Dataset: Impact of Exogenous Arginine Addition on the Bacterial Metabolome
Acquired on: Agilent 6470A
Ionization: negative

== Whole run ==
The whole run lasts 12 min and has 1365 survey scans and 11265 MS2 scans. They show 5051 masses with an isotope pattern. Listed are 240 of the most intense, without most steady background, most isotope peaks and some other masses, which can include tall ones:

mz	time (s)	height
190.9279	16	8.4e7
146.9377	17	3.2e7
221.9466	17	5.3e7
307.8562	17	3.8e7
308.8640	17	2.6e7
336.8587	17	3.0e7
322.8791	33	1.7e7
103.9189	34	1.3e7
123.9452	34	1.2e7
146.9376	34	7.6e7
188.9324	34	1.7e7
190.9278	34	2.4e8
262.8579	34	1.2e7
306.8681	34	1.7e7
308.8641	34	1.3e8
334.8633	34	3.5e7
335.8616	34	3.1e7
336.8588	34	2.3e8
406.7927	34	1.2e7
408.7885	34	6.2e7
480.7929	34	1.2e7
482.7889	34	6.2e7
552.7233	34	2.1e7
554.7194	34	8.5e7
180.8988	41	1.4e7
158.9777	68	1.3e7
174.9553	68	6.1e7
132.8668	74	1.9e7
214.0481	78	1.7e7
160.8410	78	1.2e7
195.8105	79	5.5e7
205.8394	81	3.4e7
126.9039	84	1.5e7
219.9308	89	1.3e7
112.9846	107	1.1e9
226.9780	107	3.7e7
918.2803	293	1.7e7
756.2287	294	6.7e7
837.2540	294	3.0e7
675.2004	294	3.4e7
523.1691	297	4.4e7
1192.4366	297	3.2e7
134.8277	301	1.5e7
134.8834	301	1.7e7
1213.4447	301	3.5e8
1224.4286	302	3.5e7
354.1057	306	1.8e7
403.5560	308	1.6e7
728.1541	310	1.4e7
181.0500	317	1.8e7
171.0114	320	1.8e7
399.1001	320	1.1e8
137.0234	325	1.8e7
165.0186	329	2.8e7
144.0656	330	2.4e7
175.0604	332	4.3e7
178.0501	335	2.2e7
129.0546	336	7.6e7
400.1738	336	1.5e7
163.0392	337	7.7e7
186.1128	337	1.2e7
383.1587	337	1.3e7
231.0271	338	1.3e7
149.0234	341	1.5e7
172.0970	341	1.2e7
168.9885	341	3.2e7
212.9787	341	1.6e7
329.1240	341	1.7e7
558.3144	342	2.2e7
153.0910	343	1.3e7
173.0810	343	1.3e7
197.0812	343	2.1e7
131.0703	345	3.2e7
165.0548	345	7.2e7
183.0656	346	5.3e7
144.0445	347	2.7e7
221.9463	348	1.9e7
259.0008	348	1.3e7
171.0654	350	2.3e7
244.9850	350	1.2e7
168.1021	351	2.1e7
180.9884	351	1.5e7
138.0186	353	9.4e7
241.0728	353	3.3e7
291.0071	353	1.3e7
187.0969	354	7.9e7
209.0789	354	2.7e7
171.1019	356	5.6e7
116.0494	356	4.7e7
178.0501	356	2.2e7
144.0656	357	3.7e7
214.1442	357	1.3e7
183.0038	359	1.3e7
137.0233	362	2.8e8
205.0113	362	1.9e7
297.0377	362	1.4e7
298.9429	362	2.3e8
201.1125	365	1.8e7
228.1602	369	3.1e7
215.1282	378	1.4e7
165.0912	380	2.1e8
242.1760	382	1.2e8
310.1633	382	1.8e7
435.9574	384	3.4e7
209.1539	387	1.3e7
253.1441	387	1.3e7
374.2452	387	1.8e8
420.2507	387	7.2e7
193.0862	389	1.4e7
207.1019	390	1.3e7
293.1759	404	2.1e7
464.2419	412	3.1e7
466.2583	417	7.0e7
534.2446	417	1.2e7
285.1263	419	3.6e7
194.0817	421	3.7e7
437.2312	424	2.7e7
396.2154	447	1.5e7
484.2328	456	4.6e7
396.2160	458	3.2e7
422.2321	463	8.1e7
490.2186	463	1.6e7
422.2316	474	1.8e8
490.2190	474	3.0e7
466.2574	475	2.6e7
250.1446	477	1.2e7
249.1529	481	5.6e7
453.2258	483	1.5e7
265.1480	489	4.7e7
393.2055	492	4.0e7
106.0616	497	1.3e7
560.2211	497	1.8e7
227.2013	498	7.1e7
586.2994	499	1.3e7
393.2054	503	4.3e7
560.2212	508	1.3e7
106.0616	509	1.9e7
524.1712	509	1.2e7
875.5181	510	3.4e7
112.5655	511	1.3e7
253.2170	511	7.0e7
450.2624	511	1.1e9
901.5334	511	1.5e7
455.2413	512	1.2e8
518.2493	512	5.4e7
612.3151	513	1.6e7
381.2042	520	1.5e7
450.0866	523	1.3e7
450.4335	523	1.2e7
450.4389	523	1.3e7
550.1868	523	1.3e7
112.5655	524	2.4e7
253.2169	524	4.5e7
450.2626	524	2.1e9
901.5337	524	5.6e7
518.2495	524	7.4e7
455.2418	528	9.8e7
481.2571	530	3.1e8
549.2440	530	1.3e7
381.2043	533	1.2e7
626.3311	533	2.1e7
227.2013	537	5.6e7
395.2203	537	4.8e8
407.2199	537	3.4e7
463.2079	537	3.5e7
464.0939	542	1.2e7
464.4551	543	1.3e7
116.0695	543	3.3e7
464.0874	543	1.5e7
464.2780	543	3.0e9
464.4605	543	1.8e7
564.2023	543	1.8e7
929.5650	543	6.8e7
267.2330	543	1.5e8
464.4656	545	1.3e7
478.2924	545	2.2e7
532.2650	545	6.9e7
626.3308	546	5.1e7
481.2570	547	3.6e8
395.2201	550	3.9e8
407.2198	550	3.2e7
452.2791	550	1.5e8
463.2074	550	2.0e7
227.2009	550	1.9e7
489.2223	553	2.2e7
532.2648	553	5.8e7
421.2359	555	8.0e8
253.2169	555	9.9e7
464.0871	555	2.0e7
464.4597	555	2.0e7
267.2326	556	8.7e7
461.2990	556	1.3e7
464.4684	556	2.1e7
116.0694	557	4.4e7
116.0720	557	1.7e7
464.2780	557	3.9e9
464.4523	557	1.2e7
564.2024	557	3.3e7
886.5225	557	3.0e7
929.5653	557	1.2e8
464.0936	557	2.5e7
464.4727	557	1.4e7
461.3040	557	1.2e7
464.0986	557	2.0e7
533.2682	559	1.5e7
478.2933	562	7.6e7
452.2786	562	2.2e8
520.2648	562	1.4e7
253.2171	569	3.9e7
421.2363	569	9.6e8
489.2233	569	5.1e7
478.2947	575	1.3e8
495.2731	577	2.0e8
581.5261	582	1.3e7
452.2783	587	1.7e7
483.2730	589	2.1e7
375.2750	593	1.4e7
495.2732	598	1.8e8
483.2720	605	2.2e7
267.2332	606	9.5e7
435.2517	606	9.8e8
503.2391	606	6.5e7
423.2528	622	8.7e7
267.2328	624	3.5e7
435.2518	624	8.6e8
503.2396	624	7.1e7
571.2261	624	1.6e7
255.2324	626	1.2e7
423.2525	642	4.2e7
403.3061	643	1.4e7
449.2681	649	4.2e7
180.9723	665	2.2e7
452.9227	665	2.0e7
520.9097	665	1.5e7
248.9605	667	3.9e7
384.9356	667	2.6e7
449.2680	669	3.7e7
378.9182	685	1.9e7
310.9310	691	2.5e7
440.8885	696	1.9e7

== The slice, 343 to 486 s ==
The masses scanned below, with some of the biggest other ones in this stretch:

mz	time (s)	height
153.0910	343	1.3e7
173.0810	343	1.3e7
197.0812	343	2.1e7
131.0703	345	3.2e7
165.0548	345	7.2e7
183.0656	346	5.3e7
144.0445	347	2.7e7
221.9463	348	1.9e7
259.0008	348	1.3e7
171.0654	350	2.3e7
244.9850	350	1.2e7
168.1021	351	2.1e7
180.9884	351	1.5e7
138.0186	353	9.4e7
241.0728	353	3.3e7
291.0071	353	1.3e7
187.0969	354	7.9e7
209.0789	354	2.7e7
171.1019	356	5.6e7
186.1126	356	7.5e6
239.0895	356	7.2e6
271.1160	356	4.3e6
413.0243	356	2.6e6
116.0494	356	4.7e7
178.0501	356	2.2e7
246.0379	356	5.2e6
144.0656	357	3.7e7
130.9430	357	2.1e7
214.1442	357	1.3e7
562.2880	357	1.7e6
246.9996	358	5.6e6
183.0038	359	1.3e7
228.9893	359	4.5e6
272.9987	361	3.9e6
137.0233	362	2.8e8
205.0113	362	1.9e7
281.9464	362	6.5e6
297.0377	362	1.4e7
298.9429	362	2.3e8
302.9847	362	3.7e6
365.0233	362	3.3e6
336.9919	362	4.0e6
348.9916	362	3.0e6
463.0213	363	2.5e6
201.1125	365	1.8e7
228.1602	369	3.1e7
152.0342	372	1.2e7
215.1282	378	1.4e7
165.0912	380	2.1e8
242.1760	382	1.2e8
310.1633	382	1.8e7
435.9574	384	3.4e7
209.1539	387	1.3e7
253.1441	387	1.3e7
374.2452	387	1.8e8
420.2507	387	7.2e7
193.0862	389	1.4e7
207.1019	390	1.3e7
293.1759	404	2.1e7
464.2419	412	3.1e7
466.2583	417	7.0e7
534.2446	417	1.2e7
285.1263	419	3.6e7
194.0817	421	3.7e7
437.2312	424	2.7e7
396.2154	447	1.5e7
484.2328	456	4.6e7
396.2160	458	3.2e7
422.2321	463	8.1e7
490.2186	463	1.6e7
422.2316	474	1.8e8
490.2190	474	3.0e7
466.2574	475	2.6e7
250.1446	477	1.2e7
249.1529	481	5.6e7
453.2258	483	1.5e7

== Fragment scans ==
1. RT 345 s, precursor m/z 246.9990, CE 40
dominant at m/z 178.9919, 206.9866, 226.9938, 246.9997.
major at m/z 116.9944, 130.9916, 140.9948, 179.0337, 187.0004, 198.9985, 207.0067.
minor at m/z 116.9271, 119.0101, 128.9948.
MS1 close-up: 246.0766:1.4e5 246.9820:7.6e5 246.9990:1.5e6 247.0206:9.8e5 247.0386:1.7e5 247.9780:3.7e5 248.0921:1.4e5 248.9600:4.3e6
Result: Ion C8H2F7O-, likely [M-H]- of C8H3F7O; structure open. The spectrum may be mixed.

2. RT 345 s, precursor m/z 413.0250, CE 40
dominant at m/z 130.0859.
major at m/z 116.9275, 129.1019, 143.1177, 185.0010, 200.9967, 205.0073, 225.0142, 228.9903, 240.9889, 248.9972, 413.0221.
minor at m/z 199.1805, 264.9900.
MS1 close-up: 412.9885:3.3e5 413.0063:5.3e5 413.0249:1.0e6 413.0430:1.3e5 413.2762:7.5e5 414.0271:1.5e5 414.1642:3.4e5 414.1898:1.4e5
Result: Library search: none. Tentative formulas, best first: C11H14N2O13P-, score 0.21; C10H15N4O10P2-, score 0.09. The spectrum may be mixed.

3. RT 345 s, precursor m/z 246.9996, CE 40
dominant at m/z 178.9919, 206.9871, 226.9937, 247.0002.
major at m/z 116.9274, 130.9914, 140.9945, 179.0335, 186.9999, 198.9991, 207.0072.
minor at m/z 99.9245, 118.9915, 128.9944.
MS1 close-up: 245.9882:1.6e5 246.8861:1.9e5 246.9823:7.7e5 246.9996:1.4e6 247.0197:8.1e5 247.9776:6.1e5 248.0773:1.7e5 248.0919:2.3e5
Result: Composition C8H2F7O-; not identified further. The spectrum may be mixed.

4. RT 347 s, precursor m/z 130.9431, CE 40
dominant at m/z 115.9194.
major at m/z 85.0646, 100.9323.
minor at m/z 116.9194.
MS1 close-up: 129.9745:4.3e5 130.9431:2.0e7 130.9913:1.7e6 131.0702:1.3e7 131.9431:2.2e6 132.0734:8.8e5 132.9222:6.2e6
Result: Reads as inorganic or metal-containing ion.

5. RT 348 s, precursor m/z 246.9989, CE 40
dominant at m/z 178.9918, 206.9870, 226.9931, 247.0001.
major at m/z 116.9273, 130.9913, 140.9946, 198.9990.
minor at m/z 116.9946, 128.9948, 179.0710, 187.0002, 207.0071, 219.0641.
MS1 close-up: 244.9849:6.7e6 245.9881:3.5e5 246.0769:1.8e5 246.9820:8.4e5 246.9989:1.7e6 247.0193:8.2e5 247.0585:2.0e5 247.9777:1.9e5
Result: Ion C8H2F7O-, likely [M-H]- of C8H3F7O; structure open. The spectrum may be mixed.

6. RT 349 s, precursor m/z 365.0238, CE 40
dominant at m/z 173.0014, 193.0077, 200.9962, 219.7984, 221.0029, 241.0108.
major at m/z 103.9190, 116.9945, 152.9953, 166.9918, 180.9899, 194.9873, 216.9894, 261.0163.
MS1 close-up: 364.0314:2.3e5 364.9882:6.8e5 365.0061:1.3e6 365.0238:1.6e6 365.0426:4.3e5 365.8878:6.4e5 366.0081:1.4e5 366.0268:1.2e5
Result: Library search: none. No formula scored well. The spectrum may be mixed.

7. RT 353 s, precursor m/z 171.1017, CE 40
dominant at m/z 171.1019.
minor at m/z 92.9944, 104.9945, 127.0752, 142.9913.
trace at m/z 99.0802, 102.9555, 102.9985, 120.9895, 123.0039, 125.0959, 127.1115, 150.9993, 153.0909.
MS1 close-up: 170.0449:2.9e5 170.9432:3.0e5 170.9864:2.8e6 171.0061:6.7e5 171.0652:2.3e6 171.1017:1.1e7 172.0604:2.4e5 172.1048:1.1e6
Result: Tentative composition C9H15O3-.

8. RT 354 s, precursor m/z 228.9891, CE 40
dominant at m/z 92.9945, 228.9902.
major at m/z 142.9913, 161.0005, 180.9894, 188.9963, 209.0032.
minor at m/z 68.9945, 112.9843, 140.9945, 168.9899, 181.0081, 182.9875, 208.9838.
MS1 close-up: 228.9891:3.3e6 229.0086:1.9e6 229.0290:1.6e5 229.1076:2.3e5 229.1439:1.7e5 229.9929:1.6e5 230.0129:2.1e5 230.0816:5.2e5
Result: Composition C8F7-; not identified further. This ion alone may not settle the call.

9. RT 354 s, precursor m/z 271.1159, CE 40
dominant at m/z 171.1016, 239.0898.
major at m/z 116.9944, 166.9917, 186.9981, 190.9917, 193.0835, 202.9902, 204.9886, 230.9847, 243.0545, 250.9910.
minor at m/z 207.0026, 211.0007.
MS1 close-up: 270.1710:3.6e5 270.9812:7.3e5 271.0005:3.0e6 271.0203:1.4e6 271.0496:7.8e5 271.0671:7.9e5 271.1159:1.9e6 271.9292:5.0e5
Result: Composition C11H20NaO6-; not identified further. This ion alone may not settle the call. Some main peaks are unassigned, so the spectrum may be mixed. The spectrum may be mixed.

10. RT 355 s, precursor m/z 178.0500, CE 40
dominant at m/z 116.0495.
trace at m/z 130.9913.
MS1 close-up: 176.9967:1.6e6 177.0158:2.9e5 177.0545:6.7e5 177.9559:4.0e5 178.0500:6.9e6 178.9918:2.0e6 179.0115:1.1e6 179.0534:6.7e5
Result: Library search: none. Tentative formulas, best first: C9H8NO3-, score 0.93. If right, neutral C9H9NO3, [M-H]-.

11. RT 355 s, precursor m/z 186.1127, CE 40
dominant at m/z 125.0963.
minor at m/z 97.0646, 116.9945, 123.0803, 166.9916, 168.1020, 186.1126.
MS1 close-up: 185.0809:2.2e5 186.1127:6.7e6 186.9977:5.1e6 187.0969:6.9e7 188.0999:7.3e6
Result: Composition C9H16NO3-; not identified further.
Fragment ions:
  186.1126: C9H16NO3- precursor
  168.1020: C9H14NO2- loss of H2O
  125.0963: C8H13O- loss of CH3NO2
  123.0803: C8H11O- loss of CH5NO2
  97.0646: C6H9O- loss of C3H7NO2

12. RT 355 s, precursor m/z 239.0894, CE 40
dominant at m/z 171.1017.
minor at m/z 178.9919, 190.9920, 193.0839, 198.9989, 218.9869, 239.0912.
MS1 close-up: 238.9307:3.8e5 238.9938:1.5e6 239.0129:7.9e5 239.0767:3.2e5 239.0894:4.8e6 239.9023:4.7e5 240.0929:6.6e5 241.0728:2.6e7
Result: Tentative composition C10H16NaO5-. This ion alone may not settle the call.
Fragment ions:
  239.0912: C10H16NaO5- precursor
  193.0839: C9H14NaO3- loss of CH2O2
  171.1017: C9H15O3- loss of CHNaO2

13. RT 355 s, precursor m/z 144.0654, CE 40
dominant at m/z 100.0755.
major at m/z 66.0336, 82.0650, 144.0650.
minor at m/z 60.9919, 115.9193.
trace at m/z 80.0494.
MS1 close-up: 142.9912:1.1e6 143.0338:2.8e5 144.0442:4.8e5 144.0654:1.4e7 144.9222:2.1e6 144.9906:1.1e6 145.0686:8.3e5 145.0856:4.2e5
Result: Ion C6H10NO3-, likely [M-H]- of C6H11NO3; structure open.
Fragment ions:
  144.0650: C6H10NO3- precursor
  100.0755: C5H10NO- loss of CO2
  82.0650: C5H8N- loss of CH2O3
  80.0494: C5H6N- loss of CH2O2 + H2O
  66.0336: C4H4N- loss of C2H6O3
  60.9919: CHO3- loss of C5H9N
Candidates for C6H11NO3 [M-H]-, with the chance of each:
  2-(hydroxyimino)isohexanoic acid, CC(C)CC(=NO)C(=O)O 37%
  other 63%

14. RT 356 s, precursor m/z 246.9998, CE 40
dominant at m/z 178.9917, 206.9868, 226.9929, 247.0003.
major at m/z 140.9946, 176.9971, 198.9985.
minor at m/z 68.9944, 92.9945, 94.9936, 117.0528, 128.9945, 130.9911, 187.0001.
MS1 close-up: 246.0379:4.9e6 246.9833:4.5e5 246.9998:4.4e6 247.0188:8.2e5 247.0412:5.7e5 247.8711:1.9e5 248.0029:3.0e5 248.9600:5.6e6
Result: Composition C8H2F7O-; not identified further.
Fragment ions:
  247.0003: C8H2F7O- precursor
  226.9929: C8HF6O- loss of HF
  176.9971: C7HF4O- loss of CHF3
  92.9945: C3F3-
  68.9944: CF3-

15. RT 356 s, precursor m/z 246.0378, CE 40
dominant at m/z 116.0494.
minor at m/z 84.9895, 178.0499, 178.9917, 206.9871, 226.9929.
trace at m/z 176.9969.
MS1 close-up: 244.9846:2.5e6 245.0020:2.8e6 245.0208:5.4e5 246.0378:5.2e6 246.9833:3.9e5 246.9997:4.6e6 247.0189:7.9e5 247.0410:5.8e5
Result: Tentative composition C10H7F3NO3-.
Fragment ions:
  116.0494: C8H6N-
  84.9895: CF3O-
Candidates for C10H8F3NO3 [M-H]-, with the chance of each:
  trifluoromethyl 2-benzamidoacetate, O=C(CNC(=O)c1ccccc1)OC(F)(F)F 16%
  other 84%

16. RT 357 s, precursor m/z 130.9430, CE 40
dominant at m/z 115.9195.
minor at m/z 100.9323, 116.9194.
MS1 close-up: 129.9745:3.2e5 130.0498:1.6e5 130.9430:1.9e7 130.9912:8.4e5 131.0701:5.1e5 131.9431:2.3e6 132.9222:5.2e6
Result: Reads as inorganic or metal-containing ion.

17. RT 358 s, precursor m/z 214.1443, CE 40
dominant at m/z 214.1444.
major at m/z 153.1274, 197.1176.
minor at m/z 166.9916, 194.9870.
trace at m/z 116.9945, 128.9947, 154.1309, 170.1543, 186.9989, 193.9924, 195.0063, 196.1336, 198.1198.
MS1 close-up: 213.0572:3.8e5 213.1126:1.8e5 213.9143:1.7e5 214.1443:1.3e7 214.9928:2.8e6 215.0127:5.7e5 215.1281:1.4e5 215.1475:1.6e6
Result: Tentative composition C11H20NO3-.
Fragment ions:
  214.1444: C11H20NO3- precursor
  197.1176: C11H17O3- loss of NH3
  196.1336: C11H18NO2- loss of H2O
  170.1543: C10H20NO- loss of CO2
  153.1274: C10H17O- loss of CH3NO2

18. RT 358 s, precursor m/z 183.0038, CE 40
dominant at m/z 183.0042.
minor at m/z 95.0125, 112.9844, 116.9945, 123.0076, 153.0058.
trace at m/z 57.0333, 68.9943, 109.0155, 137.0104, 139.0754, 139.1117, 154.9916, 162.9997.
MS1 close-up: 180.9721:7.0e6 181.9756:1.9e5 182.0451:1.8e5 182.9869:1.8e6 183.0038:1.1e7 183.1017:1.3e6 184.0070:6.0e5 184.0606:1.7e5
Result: Tentative: 2,4-Dinitrophenol (C6H4N2O5, [M-H]-), [O-][N+](=O)c1cc([N+](=O)[O-])ccc1O, or a close isomer. (Benzenoids > Phenols).
Fragment ions:
  183.0042: C6H3N2O5- precursor
  95.0125: C5H3O2- loss of CN2O3

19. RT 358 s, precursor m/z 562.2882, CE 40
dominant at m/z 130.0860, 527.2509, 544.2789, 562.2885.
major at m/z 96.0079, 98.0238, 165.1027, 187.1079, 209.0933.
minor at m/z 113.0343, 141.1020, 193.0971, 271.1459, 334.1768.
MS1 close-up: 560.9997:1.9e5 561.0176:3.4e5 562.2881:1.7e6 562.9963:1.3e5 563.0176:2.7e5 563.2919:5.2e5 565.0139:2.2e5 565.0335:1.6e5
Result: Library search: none. Tentative formulas, best first: C32H40N3O6-, score 0.27. Precursor loses H2O to 544.2789, H2O + NH3 to 527.2509.

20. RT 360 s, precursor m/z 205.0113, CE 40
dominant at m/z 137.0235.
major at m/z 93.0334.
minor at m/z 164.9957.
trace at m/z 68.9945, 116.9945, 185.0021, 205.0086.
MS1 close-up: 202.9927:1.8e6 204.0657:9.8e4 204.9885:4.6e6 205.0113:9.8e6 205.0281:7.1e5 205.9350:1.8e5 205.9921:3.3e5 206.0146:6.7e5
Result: Ion C8H6NaO5-, likely [M-H+HCOONa]- of C7H6O3; structure open. This ion alone may not settle the call.
Fragment ions:
  205.0086: C8H6NaO5- precursor
  137.0235: C7H5O3- loss of CHNaO2
  93.0334: C6H5O-
  68.9945: CH2NaO2-

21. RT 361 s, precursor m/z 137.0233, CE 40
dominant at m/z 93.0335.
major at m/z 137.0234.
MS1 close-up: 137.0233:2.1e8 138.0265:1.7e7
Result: Comes out with scan 20, and the two masses fit one molecule, C7H6O3, as [M-H+HCOONa]- there and [M-H]- here. Tentatively Salicylic acid, O=C(O)c1ccccc1O (C7H6O3, [M-H]-).
Fragment ions:
  137.0234: C7H5O3- precursor
  93.0335: C6H5O- loss of CO2
Candidates for C7H6O3 [M-H]-, with the chance of each:
  Salicylic acid, O=C(O)c1ccccc1O 52%
  4-Hydroxybenzoic acid, O=C(O)c1ccc(O)cc1 18%
  O=C(O)C1=CC(=CO)C=C1 5%
  other 25%

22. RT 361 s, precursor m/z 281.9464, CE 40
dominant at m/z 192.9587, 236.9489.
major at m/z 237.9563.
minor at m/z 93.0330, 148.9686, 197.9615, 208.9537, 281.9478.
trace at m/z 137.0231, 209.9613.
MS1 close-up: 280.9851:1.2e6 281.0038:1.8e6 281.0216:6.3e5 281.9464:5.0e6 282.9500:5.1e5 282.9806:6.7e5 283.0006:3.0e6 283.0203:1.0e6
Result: Reads as inorganic or metal-containing ion.

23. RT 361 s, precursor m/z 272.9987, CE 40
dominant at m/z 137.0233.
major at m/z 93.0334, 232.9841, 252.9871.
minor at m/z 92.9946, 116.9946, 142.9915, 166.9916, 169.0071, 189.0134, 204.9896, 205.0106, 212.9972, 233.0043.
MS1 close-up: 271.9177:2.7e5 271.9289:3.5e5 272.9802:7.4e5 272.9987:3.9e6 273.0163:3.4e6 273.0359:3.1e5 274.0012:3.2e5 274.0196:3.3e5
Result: Tentative composition C6H4F7O4-. This ion alone may not settle the call. The spectrum may be mixed.

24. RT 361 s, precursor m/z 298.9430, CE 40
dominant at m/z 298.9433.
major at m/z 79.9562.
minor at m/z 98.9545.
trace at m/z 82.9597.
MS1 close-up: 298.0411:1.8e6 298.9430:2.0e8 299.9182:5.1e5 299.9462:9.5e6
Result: Reads as inorganic or metal-containing ion.

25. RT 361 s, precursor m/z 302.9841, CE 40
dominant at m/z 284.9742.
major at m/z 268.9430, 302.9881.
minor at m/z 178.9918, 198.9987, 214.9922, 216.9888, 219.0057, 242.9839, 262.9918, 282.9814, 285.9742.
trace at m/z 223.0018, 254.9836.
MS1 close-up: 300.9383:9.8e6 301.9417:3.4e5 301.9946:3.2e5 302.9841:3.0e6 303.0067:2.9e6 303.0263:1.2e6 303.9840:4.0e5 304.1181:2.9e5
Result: Reads as inorganic or metal-containing ion. A better scan would help confirm this. The spectrum may be mixed.

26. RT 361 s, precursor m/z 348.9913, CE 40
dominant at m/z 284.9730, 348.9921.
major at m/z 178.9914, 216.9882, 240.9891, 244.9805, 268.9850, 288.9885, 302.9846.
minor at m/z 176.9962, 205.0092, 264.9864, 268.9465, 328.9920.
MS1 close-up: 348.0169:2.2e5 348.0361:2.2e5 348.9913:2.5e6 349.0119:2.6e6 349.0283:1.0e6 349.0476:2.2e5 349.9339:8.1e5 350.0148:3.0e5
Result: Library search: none. Tentative formulas, best first: C11H10ClN2O7S-, score 0.13. Precursor loses CH2O2 to 302.9846, CH2O2 + H2O to 284.9730. The spectrum may be mixed.

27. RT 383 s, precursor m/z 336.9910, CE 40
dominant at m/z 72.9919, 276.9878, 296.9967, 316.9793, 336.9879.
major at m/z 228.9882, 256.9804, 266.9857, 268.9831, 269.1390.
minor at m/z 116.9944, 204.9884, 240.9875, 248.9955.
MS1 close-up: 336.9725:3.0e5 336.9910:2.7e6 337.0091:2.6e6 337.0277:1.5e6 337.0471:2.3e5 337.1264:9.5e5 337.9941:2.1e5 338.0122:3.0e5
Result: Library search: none. No formula scored well. The spectrum may be mixed.

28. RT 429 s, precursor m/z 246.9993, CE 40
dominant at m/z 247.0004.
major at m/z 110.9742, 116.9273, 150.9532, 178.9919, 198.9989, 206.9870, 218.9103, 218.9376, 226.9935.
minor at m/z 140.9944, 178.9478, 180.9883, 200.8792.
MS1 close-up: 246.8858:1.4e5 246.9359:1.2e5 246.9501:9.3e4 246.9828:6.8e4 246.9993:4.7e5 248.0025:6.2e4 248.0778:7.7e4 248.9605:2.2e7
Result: Tentative composition C8H2F7O-. Some main peaks are unassigned, so the spectrum may be mixed.

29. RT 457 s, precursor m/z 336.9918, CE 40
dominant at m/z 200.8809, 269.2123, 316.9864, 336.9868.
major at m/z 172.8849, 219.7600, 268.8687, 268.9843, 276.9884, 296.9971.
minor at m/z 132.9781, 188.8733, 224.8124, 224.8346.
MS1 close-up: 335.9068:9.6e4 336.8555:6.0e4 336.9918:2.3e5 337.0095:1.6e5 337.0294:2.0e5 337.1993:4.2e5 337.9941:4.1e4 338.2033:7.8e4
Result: Reads as inorganic or metal-containing ion. The spectrum may be mixed.

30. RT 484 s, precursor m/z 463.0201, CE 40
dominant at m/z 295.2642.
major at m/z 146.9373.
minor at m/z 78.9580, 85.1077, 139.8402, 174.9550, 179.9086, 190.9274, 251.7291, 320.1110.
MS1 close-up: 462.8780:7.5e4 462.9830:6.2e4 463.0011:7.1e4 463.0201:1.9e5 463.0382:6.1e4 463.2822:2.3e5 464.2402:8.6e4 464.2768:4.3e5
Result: Reads as inorganic or metal-containing ion. The spectrum may be mixed.

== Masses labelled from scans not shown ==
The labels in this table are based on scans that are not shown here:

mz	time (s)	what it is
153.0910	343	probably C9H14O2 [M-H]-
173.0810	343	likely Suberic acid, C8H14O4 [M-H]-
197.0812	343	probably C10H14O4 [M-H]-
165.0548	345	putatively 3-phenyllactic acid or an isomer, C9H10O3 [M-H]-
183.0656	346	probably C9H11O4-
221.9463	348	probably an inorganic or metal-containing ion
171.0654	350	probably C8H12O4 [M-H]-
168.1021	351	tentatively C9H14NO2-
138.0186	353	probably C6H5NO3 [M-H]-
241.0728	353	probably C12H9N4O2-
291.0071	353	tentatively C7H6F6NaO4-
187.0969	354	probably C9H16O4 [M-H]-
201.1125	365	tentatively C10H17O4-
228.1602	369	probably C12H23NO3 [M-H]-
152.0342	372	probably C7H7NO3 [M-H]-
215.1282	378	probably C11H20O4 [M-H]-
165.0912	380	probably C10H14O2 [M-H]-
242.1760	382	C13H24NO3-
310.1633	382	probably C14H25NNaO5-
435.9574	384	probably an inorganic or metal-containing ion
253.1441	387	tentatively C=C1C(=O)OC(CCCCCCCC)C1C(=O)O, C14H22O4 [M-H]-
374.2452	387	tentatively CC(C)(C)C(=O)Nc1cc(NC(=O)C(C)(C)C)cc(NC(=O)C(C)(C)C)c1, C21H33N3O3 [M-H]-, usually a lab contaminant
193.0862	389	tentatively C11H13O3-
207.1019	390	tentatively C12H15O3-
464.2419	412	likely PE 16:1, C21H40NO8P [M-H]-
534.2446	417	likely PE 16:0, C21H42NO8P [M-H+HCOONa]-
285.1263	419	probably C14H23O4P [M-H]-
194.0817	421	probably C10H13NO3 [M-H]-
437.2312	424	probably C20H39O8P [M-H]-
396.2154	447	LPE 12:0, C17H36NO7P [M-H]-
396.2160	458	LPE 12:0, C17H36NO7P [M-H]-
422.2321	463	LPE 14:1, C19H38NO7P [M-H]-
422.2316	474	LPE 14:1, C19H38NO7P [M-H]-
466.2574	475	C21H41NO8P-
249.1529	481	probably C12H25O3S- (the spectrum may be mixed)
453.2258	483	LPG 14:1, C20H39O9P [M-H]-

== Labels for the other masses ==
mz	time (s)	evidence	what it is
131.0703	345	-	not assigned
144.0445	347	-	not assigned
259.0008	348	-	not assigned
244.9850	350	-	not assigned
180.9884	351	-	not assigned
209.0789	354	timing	probably [M+Na-2H]- of the molecule that gives 187.0969 (C9H16O4)
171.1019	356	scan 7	tentatively C9H15O3-
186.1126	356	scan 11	C9H16NO3-
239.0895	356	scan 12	tentatively C10H16NaO5-
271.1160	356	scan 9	probably C11H20NaO6- (the spectrum may be mixed)
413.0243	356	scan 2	not assigned
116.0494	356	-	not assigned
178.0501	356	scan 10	not assigned
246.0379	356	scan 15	tentatively C10H7F3NO3-
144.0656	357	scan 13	probably C6H11NO3 [M-H]-
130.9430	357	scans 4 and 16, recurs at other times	probably an inorganic or metal-containing ion (perhaps background, or a peak's tail)
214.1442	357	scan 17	tentatively C11H20NO3-
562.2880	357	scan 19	not assigned
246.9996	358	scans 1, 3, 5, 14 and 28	probably C8H3F7O [M-H]- (the spectrum may be mixed)
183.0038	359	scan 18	tentatively 2,4-Dinitrophenol or an isomer, C6H4N2O5 [M-H]-
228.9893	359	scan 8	probably C8F7-
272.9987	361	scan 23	tentatively C6H4F7O4- (the spectrum may be mixed)
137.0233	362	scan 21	tentatively Salicylic acid, C7H6O3 [M-H]-
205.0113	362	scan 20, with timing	probably [M-H+HCOONa]- of the molecule that gives 137.0233 (tentatively Salicylic acid)
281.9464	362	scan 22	probably an inorganic or metal-containing ion
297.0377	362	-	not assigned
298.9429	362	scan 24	probably an inorganic or metal-containing ion
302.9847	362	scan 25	probably an inorganic or metal-containing ion
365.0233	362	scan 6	not assigned
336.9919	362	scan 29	probably an inorganic or metal-containing ion
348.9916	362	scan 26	not assigned
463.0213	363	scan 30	probably an inorganic or metal-containing ion
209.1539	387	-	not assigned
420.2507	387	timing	probably [M+HCOO]- of the molecule that gives 374.2452 (C21H33N3O3), usually a lab contaminant
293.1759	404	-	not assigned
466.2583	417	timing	probably [M-H]- of the molecule that gives 534.2446 (likely PE 16:0)
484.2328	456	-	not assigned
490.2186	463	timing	probably [M-H+HCOONa]- of the molecule that gives 422.2321 (LPE 14:1)
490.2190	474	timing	probably [M-H+HCOONa]- of the molecule that gives 422.2316 (LPE 14:1)
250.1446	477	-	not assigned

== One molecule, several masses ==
- At 354 s, 2 masses probably come from one molecule, C9H16O4: 187.0969 [M-H]- and 209.0789 [M+Na-2H]-.
- At 362 s, 2 masses probably come from one molecule, tentatively Salicylic acid (C7H6O3): 137.0233 [M-H]- and 205.0113 [M-H+HCOONa]-.
- At 387 s, 2 masses probably come from one molecule, tentatively CC(C)(C)C(=O)Nc1cc(NC(=O)C(C)(C)C)cc(NC(=O)C(C)(C)C)c1 (C21H33N3O3), usually a lab contaminant: 374.2452 [M-H]- and 420.2507 [M+HCOO]-.
- At 417 s, 2 masses probably come from one molecule, likely PE 16:0 (C21H42NO8P): 534.2446 [M-H+HCOONa]- and 466.2583 [M-H]-.
- At 463 s, 2 masses probably come from one molecule, LPE 14:1 (C19H38NO7P): 422.2321 [M-H]- and 490.2186 [M-H+HCOONa]-.
- At 474 s, 2 masses probably come from one molecule, LPE 14:1 (C19H38NO7P): 422.2316 [M-H]- and 490.2190 [M-H+HCOONa]-.